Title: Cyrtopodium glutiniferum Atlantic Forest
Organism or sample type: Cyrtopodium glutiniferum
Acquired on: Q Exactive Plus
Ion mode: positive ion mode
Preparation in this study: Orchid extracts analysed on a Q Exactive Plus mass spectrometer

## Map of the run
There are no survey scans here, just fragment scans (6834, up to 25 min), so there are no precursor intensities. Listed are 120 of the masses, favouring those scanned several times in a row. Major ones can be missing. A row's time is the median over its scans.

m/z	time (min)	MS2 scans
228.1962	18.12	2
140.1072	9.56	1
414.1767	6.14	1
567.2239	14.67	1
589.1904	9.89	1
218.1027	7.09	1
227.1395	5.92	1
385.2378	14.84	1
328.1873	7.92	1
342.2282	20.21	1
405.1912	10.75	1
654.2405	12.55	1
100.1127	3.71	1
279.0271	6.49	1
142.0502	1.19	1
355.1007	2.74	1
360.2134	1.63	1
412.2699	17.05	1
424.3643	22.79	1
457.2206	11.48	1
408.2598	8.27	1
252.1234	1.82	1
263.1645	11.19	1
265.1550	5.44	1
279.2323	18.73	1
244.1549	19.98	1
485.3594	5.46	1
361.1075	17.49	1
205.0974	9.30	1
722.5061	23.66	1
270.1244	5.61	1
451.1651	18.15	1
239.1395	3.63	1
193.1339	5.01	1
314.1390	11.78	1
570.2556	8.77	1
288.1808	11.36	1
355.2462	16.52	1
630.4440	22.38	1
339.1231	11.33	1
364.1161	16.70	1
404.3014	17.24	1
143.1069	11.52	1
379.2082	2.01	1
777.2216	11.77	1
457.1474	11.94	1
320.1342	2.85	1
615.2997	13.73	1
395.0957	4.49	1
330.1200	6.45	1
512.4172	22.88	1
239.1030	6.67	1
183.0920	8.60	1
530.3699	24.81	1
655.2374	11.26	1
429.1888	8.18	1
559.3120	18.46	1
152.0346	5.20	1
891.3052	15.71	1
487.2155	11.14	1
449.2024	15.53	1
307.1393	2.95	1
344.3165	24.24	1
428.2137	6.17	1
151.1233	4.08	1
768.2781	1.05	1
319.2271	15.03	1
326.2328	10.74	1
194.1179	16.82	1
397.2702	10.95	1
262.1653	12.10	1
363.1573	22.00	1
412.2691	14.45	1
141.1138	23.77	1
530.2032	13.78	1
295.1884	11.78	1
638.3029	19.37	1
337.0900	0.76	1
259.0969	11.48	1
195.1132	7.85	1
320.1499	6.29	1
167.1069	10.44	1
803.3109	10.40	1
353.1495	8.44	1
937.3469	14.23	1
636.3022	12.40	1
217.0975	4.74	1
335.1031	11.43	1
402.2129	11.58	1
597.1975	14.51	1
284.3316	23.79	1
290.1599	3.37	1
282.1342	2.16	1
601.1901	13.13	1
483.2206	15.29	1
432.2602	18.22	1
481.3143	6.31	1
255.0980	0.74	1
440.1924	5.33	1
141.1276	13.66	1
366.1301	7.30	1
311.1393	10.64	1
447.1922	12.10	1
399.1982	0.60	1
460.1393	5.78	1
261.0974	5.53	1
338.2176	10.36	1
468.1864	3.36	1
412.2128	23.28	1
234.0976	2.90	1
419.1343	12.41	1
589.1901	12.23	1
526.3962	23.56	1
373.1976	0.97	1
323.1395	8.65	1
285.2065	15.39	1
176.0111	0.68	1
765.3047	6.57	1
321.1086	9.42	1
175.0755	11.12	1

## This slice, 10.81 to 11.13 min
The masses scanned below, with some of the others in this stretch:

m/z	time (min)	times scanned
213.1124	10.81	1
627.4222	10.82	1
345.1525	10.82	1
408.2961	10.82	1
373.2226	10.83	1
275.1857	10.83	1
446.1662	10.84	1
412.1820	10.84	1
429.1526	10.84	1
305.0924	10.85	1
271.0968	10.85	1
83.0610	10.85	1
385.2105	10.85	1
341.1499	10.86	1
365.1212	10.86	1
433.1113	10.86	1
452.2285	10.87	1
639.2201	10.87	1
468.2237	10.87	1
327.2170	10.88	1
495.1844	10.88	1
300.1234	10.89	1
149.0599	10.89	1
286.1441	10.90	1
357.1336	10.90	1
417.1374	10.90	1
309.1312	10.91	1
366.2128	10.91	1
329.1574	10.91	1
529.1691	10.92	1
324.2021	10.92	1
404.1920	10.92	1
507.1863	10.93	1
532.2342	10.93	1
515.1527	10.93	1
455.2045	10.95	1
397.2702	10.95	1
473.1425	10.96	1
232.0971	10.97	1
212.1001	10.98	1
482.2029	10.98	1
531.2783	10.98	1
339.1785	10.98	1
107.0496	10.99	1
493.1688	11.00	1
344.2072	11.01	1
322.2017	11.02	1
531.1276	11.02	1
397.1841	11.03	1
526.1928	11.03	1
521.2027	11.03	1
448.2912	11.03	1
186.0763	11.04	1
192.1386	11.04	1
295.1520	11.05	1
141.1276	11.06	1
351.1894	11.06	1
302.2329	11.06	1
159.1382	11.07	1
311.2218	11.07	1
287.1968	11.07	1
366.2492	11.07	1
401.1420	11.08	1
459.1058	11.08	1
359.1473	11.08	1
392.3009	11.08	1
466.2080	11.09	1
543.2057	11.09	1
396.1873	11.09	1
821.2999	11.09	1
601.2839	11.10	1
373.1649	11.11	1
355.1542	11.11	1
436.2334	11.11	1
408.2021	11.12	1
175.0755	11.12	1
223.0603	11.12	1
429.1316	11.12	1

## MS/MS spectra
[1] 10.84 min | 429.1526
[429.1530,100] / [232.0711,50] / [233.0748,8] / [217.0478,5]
[M+Na]+ of C21H26O8; best candidate, uncertain: COc1cc(C(O)C(CO)Oc2c(OC)cc(C=CCO)cc2OC)ccc1O. Estimated probability 0.60.
Ranked candidates for C21H26O8 [M+Na]+:
  COc1cc(C(O)C(CO)Oc2c(OC)cc(C=CCO)cc2OC)ccc1O, p=0.60
  COc1ccc(C(O)C(CO)Oc2c(OC)cc(C=CCO)cc2OC)cc1O, p=0.04
  none of these, p=0.36
Peaks:
  429.1530 C21H26NaO8+ (precursor)
  232.0711 C11H13NaO4+•
  217.0478 C10H10NaO4+

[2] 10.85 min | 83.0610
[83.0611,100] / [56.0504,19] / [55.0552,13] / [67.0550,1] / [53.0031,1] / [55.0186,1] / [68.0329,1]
Tentative composition C4H7N2+. Estimated probability 0.83.
Ranked candidates for C4H6N2 [M+H]+:
  Fomepizole, Cc1cn[nH]c1, p=0.09
  4-methylimidazole, Cc1cnc[nH]1, p=0.07
  1-Methylimidazole, Cn1ccnc1, p=0.05
  2-Methylimidazole, Cc1ncc[nH]1, p=0.04
  none of these, p=0.75
Peaks:
  83.0611 C4H7N2+ (precursor)
  56.0504 C3H6N+

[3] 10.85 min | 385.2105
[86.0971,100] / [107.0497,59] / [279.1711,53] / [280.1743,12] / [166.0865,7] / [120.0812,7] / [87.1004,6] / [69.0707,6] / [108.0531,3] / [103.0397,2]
By mass alone: 120.0812 C8H10N+, 107.0497 C7H7O+, 86.0971 C5H12N+, 69.0707 C5H9+.

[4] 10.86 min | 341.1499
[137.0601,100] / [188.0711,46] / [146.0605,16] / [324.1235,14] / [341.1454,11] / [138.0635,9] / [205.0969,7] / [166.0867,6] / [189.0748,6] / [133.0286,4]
C19H20N2O4, [M+H]+: COc1cc(CNC(Cc2c[nH]c3ccccc23)C(=O)O)ccc1O or an isomer (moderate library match).
Peaks:
  188.0711 C11H10NO2+
  146.0605 C9H8NO+
  137.0601 C8H9O2+

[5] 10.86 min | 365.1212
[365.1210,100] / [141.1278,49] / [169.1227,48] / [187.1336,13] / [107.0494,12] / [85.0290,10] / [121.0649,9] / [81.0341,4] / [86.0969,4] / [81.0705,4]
Tentative composition C16H22NaO8+. This scan alone may not settle the call. Estimated probability 0.82.
Peaks:
  365.1210 C16H22NaO8+ (precursor)
  187.1336 C10H19O3+
  169.1227 C10H17O2+
  141.1278 C9H17O+
  121.0649 C8H9O+
  107.0494 C7H7O+
  85.0290 C4H5O2+
  81.0705 C6H9+
  81.0341 C5H5O+

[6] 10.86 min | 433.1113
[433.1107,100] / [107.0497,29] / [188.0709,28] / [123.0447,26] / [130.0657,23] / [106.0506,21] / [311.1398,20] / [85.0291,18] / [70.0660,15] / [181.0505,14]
By mass alone: 130.0657 C9H8N+, 123.0447 C7H7O2+, 107.0497 C7H7O+, 106.0506 C3H8NO3+, 85.0291 C4H5O2+, 70.0660 C4H8N+.

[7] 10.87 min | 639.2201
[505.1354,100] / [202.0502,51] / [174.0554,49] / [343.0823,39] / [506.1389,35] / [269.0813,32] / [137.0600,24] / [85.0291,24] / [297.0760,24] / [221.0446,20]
By mass alone: 85.0291 C4H5O2+.

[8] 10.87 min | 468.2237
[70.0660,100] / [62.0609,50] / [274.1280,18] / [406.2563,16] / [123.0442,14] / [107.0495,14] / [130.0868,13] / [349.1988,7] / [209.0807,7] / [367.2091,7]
By mass alone: 130.0868 C6H12NO2+, 123.0442 C7H7O2+, 107.0495 C7H7O+, 70.0660 C4H8N+.

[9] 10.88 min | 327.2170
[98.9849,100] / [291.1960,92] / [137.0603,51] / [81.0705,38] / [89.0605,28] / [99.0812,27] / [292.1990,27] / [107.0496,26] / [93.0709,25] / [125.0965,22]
Precursor loses 2 H2O to 291.1960. By mass alone: 125.0965 C8H13O+, 107.0496 C7H7O+, 99.0812 C6H11O+, 89.0605 C4H9O2+, 81.0705 C6H9+.

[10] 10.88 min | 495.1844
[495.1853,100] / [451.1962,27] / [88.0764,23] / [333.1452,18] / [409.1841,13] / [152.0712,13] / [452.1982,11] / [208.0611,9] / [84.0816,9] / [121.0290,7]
Precursor loses CO2 to 451.1962, C3H2O3 to 409.1841. By mass alone: 152.0712 C8H10NO2+, 88.0764 C4H10NO+, 84.0816 C5H10N+.

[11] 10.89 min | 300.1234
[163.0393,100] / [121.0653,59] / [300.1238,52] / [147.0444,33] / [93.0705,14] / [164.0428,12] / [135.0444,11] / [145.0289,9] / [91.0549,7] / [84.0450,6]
Level 3: C17H17NO4 | [M+H]+ | n-trans-caffeoyltyramine or isomer | O=C(C=Cc1ccc(O)c(O)c1)NCCc1ccc(O)cc1.
Peaks:
  300.1238 C17H18NO4+ (precursor)
  163.0393 C9H7O3+
  145.0289 C9H5O2+
  135.0444 C8H7O2+
  121.0653 C8H9O+
  93.0705 C7H9+
  91.0549 C7H7+

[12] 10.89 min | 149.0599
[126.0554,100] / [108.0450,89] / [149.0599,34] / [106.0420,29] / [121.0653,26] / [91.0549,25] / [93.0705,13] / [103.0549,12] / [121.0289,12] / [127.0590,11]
The ion is C9H9O2+.

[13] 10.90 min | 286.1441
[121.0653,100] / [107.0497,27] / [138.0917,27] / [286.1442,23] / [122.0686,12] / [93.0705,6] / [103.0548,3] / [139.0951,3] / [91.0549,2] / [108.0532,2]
[M+H]+ of C17H19NO3, probably 3-(4-hydroxyphenyl)-N-[2-(4-hydroxyphenyl)ethyl]propanamide, O=C(CCc1ccc(O)cc1)NCCc1ccc(O)cc1. Estimated probability 0.72.
Ranked candidates for C17H19NO3 [M+H]+:
  3-(4-hydroxyphenyl)-N-[2-(4-hydroxyphenyl)ethyl]propanamide, O=C(CCc1ccc(O)cc1)NCCc1ccc(O)cc1, p=0.72
  none of these, p=0.28
Peaks:
  286.1442 C17H20NO3+ (precursor)
  138.0917 C8H12NO+
  121.0653 C8H9O+
  107.0497 C7H7O+ hydroxybenzyl
  93.0705 C7H9+

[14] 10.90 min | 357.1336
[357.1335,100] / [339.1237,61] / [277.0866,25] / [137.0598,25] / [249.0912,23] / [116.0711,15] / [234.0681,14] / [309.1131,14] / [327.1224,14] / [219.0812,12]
Precursor loses H2O to 339.1237. By mass alone: 116.0711 C5H10NO2+.

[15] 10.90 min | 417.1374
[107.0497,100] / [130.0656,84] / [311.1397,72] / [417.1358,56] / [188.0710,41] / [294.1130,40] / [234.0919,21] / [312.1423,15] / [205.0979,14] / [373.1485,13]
Precursor loses CO2 to 373.1485. By mass alone: 130.0656 C9H8N+, 107.0497 C7H7O+.

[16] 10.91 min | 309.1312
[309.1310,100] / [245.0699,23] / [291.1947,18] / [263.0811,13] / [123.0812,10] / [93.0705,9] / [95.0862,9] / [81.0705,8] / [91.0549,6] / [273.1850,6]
Ion C14H22NaO6+, likely [M+Na]+ of C14H22O6; structure open. Estimated probability 0.77.
Peaks:
  309.1310 C14H22NaO6+ (precursor)
  123.0812 C8H11O+
  95.0862 C7H11+
  93.0705 C7H9+
  91.0549 C7H7+
  81.0705 C6H9+

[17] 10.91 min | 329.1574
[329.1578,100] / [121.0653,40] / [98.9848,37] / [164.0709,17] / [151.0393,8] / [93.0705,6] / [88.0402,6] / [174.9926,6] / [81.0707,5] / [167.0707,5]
Tentative composition C14H26NaO7+. Estimated probability 0.65.
Peaks:
  329.1578 C14H26NaO7+ (precursor)
  167.0707 C9H11O3+
  151.0393 C8H7O3+
  121.0653 C8H9O+
  93.0705 C7H9+
  81.0707 C6H9+

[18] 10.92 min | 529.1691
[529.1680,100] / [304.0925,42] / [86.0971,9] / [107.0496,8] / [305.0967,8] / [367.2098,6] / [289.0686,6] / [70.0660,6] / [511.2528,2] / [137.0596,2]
By mass alone: 107.0496 C7H7O+, 86.0971 C5H12N+, 70.0660 C4H8N+.

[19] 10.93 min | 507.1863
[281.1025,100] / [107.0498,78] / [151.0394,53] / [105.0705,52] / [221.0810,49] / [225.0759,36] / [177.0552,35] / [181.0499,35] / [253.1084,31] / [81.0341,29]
By mass alone: 151.0394 C8H7O3+, 107.0498 C7H7O+, 105.0705 C8H9+, 81.0341 C5H5O+.

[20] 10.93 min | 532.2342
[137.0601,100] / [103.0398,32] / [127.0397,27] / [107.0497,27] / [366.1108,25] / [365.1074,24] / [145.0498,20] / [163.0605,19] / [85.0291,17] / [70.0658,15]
Ranked ion formulas (unconfirmed): C31H34NO7+ 0.81. The first would be C31H33NO7 as [M+H]+. Assuming C31H34NO7+: assigned ions: 163.0605 C6H11O5+, 145.0498 C6H9O4+, 137.0601 C8H9O2+, 127.0397 C6H7O3+, 107.0497 C7H7O+, 103.0398 C4H7O3+, 85.0291 C4H5O2+, 70.0658 C4H8N+.

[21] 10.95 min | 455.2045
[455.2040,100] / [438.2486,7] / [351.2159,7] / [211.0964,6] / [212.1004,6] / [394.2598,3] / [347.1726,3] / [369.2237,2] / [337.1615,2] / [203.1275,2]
Unknown.

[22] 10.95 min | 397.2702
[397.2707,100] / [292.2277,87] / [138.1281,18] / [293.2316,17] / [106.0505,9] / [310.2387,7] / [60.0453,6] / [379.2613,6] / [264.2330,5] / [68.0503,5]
Ion C21H37N2O5+, likely [M+H]+ of C21H36N2O5; structure open. Estimated probability 0.85. Class: Carboxylic acids and derivatives.
Peaks:
  397.2707 C21H37N2O5+ (precursor)
  379.2613 C21H35N2O4+
  310.2387 C18H32NO3+
  292.2277 C18H30NO2+
  264.2330 C17H30NO+
  138.1281 C9H16N+
  106.0505 C3H8NO3+
  68.0503 C4H6N+
  60.0453 C2H6NO+

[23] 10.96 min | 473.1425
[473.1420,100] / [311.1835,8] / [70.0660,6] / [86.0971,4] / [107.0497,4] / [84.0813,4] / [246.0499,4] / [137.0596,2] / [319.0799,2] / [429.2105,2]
By mass alone: 107.0497 C7H7O+, 86.0971 C5H12N+, 84.0813 C5H10N+.

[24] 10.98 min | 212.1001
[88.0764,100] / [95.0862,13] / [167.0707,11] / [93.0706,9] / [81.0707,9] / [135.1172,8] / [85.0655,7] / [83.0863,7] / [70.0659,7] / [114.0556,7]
By mass alone: 135.1172 C10H15+, 114.0556 C5H8NO2+, 88.0764 C4H10NO+, 85.0655 C5H9O+, 70.0659 C4H8N+.

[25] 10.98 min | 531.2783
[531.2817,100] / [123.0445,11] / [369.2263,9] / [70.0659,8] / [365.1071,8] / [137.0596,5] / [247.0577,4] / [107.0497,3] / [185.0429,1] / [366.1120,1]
Precursor loses C6H10O5 to 369.2263. By mass alone: 123.0445 C7H7O2+, 107.0497 C7H7O+, 70.0659 C4H8N+.

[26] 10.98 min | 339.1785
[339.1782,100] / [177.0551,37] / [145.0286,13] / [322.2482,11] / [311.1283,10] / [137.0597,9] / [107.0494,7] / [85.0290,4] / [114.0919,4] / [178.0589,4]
Tentative composition C16H28NaO6+. This spectrum alone may not be enough to confirm it. Estimated probability 0.55.
Peaks:
  339.1782 C16H28NaO6+ (precursor)
  177.0551 C10H9O3+
  145.0286 C9H5O2+
  137.0597 C8H9O2+
  107.0494 C7H7O+
  85.0290 C4H5O2+

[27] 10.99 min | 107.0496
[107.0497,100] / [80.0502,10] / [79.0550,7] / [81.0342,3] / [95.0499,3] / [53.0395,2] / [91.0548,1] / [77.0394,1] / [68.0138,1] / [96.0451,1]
The ion is C7H7O+. Estimated probability 0.98.
Peaks:
  107.0497 C7H7O+ (precursor)
  81.0342 C5H5O+
  79.0550 C6H7+
  77.0394 C6H5+
  53.0395 C4H5+

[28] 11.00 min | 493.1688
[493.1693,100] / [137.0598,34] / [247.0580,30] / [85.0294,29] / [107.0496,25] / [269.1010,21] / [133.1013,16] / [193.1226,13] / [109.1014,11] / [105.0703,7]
By mass alone: 109.1014 C8H13+, 107.0496 C7H7O+, 105.0703 C8H9+.

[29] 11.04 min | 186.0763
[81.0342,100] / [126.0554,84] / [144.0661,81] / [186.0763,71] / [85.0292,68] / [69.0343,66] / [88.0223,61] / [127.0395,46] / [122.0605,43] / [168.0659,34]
The ion is C8H12NO4+. Estimated probability 1.00.
Peaks:
  186.0763 C8H12NO4+ (precursor)
  168.0659 C8H10NO3+
  144.0661 C6H10NO3+
  127.0395 C6H7O3+
  126.0554 C6H8NO2+
  122.0605 C7H8NO+
  85.0292 C4H5O2+
  81.0342 C5H5O+
  69.0343 C4H5O+

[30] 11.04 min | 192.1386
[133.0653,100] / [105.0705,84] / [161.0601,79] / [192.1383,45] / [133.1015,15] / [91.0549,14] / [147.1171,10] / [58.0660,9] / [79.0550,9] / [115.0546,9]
The ion is C12H18NO+. Estimated probability 0.99.
Peaks:
  192.1383 C12H18NO+ (precursor)
  147.1171 C11H15+
  133.1015 C10H13+
  133.0653 C9H9O+
  115.0546 C9H7+
  105.0705 C8H9+
  91.0549 C7H7+
  79.0550 C6H7+
  58.0660 C3H8N+

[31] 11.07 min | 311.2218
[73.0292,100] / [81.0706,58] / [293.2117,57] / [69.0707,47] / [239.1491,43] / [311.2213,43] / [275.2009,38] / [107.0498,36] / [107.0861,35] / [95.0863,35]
The ion is C18H31O4+. Estimated probability 1.00.
Peaks:
  311.2213 C18H31O4+ (precursor)
  293.2117 C18H29O3+
  107.0861 C8H11+
  107.0498 C7H7O+
  95.0863 C7H11+
  81.0706 C6H9+
  73.0292 C3H5O2+
  69.0707 C5H9+

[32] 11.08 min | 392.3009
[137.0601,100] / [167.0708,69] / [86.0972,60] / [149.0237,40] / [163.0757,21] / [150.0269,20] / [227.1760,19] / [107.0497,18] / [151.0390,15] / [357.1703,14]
Ranked ion formulas (unconfirmed): C20H42NO6+ 0.58. Assuming C20H42NO6+: assigned ions: 167.0708 C9H11O3+, 163.0757 C10H11O2+, 151.0390 C8H7O3+, 137.0601 C8H9O2+, 107.0497 C7H7O+.

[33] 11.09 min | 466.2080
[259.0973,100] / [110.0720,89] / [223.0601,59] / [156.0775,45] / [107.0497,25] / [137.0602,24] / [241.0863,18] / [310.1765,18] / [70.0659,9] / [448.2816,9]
By mass alone: 156.0775 C6H10N3O2+, 110.0720 C5H8N3+, 107.0497 C7H7O+, 70.0659 C4H8N+.

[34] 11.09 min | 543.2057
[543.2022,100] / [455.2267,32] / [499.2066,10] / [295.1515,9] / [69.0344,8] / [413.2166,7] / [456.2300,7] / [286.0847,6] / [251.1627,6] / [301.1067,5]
No annotation.

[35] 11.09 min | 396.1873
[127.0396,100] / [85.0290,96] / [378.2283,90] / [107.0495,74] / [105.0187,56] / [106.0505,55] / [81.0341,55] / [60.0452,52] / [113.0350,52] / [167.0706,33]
Tentative composition C16H30NO10+. Estimated probability 0.77.
Peaks:
  167.0706 C9H11O3+
  127.0396 C6H7O3+
  107.0495 C7H7O+
  105.0187 C3H5O4+
  85.0290 C4H5O2+
  81.0341 C5H5O+

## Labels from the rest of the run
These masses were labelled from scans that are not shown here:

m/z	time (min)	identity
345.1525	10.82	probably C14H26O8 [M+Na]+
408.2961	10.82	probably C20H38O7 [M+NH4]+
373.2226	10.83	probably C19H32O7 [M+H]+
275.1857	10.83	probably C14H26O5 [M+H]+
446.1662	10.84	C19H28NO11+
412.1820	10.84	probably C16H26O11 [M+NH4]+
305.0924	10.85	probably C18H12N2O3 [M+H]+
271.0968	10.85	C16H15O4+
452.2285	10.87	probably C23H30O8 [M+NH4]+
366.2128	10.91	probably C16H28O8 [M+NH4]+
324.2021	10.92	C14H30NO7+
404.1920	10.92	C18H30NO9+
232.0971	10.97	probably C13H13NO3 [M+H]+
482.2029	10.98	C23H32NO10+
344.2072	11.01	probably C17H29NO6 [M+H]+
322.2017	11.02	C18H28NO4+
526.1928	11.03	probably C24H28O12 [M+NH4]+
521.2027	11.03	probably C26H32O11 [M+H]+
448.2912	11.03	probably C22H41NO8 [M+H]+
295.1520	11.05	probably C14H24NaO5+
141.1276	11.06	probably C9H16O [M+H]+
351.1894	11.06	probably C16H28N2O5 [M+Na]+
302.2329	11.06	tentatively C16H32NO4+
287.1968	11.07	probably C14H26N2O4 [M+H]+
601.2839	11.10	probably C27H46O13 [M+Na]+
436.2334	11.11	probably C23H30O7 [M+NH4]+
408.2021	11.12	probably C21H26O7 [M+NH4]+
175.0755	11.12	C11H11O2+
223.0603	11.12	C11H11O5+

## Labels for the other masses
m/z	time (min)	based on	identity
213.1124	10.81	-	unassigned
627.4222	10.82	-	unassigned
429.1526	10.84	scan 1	tentatively COc1cc(C(O)C(CO)Oc2c(OC)cc(C=CCO)cc2OC)ccc1O, C21H26O8 [M+Na]+
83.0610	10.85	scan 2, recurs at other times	tentatively C4H7N2+ (perhaps background, or a peak's tail)
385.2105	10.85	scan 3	unassigned
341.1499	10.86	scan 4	tentatively COc1cc(CNC(Cc2c[nH]c3ccccc23)C(=O)O)ccc1O or an isomer, C19H20N2O4 [M+H]+
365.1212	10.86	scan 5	tentatively C16H22NaO8+
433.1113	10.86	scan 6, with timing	probably [M+K]+ of the molecule that gives 412.1820 (C16H26O11)
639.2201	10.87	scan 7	unassigned
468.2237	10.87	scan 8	unassigned
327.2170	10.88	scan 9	unassigned
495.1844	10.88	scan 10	unassigned
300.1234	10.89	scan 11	tentatively n-trans-caffeoyltyramine or an isomer, C17H17NO4 [M+H]+
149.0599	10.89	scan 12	probably C9H9O2+
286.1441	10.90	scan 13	likely 3-(4-hydroxyphenyl)-N-[2-(4-hydroxyphenyl)ethyl]propanamide, C17H19NO3 [M+H]+
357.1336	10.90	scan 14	unassigned
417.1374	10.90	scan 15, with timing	probably [M+Na]+ of the molecule that gives 412.1820 (C16H26O11)
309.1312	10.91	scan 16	probably C14H22O6 [M+Na]+
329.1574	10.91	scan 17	tentatively C14H26NaO7+
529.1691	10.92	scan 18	unassigned
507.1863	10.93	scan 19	unassigned
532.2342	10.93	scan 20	unassigned
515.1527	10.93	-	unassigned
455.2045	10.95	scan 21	unassigned
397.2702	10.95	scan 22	probably C21H36N2O5 [M+H]+
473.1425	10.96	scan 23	unassigned
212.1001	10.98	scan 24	unassigned
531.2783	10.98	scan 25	unassigned
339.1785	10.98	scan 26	tentatively C16H28NaO6+
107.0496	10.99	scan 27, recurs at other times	C7H7O+ (perhaps background, or a peak's tail)
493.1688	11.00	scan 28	unassigned
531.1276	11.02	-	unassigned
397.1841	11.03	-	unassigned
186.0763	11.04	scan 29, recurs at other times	C8H12NO4+ (perhaps background, or a peak's tail)
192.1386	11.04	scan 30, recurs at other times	C12H18NO+ (perhaps background, or a peak's tail)
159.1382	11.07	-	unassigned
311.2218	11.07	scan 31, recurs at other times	C18H31O4+ (perhaps background, or a peak's tail)
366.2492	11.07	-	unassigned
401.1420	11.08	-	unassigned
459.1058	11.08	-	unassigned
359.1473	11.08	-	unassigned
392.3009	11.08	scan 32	unassigned
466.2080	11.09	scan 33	unassigned
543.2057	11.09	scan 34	unassigned
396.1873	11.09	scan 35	tentatively C16H30NO10+
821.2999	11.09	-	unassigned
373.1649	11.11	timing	probably [M+H-H2O]+ of the molecule that gives 408.2021 (C21H26O7)
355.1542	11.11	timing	probably [M+H-2H2O]+ of the molecule that gives 408.2021 (C21H26O7)
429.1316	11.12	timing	probably [M+K]+ of the molecule that gives 408.2021 (C21H26O7)

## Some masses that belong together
- At 10.84 min, 3 masses probably come from one molecule, C16H26O11: 412.1820 [M+NH4]+, 417.1374 [M+Na]+ and 433.1113 [M+K]+.
- At 11.12 min, 4 masses probably come from one molecule, C21H26O7: 408.2021 [M+NH4]+, 429.1316 [M+K]+, 373.1649 [M+H-H2O]+ and 355.1542 [M+H-2H2O]+.